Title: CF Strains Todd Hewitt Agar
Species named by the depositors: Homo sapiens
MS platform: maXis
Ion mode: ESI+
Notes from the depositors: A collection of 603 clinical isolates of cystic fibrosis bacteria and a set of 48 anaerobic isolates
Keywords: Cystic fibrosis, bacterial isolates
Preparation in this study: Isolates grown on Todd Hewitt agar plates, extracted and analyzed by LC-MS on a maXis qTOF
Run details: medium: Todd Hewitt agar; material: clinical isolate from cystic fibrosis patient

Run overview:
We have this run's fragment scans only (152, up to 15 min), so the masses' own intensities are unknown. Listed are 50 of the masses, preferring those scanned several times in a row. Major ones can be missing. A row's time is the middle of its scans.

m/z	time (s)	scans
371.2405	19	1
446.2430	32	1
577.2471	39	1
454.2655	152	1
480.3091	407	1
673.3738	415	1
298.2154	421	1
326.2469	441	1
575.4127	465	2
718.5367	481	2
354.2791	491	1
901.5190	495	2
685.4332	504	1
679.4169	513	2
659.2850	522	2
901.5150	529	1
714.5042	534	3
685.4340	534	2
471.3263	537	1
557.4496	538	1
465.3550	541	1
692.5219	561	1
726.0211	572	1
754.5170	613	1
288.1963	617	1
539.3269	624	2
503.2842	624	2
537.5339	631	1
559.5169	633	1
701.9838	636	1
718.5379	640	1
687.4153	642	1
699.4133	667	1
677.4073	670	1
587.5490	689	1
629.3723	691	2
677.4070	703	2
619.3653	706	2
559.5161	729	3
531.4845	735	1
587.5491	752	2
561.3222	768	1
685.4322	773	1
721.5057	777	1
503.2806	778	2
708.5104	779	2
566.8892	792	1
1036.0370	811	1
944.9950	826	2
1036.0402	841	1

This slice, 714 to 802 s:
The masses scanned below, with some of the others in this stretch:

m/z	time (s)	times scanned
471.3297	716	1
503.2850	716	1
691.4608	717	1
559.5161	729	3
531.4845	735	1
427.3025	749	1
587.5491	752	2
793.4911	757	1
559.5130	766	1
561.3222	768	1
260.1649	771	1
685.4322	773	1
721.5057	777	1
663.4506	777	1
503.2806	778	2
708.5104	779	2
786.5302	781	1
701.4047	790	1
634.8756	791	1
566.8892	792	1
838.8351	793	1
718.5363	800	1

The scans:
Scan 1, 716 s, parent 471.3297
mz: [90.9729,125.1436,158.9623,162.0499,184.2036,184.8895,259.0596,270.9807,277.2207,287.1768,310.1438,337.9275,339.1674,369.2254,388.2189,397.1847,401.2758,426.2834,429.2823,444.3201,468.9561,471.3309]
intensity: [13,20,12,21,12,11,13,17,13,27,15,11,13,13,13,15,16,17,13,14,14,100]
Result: Neutral losses: HCN to 444.3201, C3H6 to 429.2823.

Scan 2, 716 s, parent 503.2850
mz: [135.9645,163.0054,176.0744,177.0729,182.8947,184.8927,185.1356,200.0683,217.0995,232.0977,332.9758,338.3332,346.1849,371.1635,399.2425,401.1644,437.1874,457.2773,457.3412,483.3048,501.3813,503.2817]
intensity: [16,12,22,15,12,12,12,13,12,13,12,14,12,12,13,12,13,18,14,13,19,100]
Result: Neutral losses: CH2O2 to 457.2773.

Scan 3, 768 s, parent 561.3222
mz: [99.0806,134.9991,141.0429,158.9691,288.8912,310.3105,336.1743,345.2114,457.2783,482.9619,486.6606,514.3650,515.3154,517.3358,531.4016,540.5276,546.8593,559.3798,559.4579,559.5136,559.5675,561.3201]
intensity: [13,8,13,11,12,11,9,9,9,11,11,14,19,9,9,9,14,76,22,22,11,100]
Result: Neutral losses: CH2O2 to 515.3154.

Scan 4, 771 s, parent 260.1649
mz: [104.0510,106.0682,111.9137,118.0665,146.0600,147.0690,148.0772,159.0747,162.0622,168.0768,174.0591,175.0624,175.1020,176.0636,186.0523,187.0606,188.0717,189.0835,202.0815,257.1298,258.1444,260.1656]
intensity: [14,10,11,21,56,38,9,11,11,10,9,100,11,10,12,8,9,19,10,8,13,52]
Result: Likely 2-heptyl-3-hydroxy-4(1H)-Quinolone, CCCCCCCc1nc2ccccc2c(O)c1O or a close isomer (C16H21NO2, [M+H]+).

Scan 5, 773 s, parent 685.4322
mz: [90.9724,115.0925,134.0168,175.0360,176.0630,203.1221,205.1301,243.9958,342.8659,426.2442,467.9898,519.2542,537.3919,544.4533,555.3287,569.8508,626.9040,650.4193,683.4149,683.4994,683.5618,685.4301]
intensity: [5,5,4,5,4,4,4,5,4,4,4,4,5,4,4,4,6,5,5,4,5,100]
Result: Best ion formula, uncertain: C42H63NaO4P+. Another ion of the same compound would help confirm this.

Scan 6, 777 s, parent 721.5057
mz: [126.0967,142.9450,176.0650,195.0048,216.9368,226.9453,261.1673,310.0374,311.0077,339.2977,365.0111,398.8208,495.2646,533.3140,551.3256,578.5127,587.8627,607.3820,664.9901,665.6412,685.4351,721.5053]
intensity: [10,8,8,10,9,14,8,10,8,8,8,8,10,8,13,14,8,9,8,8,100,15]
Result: Best ion formula, uncertain: C44H70N2O4P+. Another ion of the same compound would help confirm this. Some main peaks are unassigned, so the spectrum may be mixed.

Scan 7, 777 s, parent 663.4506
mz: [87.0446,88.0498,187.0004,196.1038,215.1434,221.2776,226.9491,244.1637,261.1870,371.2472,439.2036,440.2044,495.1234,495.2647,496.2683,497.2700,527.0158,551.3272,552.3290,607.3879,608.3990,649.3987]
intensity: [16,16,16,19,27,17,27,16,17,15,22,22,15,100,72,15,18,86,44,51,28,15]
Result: [M+H]+ of C42H63O4P; a weak lead is Tris(2,4-di-tert-butylphenyl)phosphate, CC(C)(C)c1ccc(OP(=O)(Oc2ccc(C(C)(C)C)cc2C(C)(C)C)Oc2ccc(C(C)(C)C)cc2C(C)(C)C)c(C(C)(C)C)c1 or something close to it. Class: Organic phosphoric acids and derivatives.
Peak assignments: 607.3879: C38H56O4P+ loss of C4H8; 551.3272: C34H48O4P+; 495.2647: C30H40O4P+; 439.2036: C26H32O4P+; 215.1434: C15H19O+
Candidates for C42H63O4P [M+H]+, with the chance of each: Tris(2,4-di-tert-butylphenyl)phosphate, CC(C)(C)c1ccc(OP(=O)(Oc2ccc(C(C)(C)C)cc2C(C)(C)C)Oc2ccc(C(C)(C)C)cc2C(C)(C)C)c(C(C)(C)C)c1 0.45; tris(2,6-ditert-butylphenyl) phosphate, CC(C)(C)c1cccc(C(C)(C)C)c1OP(=O)(Oc1c(C(C)(C)C)cccc1C(C)(C)C)Oc1c(C(C)(C)C)cccc1C(C)(C)C 0.07; not listed 0.48

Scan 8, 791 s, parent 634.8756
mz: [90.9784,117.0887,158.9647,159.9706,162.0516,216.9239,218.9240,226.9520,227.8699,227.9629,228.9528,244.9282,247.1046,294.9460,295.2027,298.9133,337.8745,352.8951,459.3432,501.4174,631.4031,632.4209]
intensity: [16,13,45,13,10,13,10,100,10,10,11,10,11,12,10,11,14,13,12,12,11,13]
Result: Likely salt cluster ion. This scan alone may not settle the call.

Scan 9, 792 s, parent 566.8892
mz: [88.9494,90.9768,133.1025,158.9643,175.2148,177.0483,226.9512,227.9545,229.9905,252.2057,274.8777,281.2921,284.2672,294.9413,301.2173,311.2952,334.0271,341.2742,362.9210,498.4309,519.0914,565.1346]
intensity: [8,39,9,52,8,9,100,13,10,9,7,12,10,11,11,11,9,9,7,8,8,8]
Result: Likely salt cluster ion. This scan alone may not settle the call.

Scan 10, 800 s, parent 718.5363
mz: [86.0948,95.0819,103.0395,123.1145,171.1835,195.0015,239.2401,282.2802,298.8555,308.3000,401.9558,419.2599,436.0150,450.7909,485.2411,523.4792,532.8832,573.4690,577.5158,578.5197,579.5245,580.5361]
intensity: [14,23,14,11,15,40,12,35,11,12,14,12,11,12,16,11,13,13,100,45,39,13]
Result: Best ion formula, uncertain: C39H77NO8P+.

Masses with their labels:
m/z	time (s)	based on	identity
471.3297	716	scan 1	no label
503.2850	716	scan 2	no label
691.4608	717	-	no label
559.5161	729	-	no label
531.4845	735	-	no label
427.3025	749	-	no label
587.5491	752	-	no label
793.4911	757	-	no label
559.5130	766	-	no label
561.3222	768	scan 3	no label
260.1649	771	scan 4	likely 2-heptyl-3-hydroxy-4(1H)-Quinolone or an isomer, C16H21NO2 [M+H]+
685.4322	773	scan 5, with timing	probably [M+Na]+ of the molecule that gives 663.4506 (tentatively Tris(2,4-di-tert-butylphenyl)phosphate or an isomer), usually a lab contaminant
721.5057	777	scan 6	tentatively C44H70N2O4P+ (the spectrum may be mixed)
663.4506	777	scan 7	tentatively Tris(2,4-di-tert-butylphenyl)phosphate or an isomer, C42H63O4P [M+H]+, usually a lab contaminant
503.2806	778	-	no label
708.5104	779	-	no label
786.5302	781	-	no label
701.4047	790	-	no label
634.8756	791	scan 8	probably a salt cluster ion
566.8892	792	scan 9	probably a salt cluster ion
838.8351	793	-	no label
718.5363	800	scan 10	tentatively C39H77NO8P+

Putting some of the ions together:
- At 777 s, 2 masses probably come from one molecule, tentatively Tris(2,4-di-tert-butylphenyl)phosphate or an isomer (C42H63O4P), usually a lab contaminant: 663.4506 [M+H]+ and 685.4322 [M+Na]+.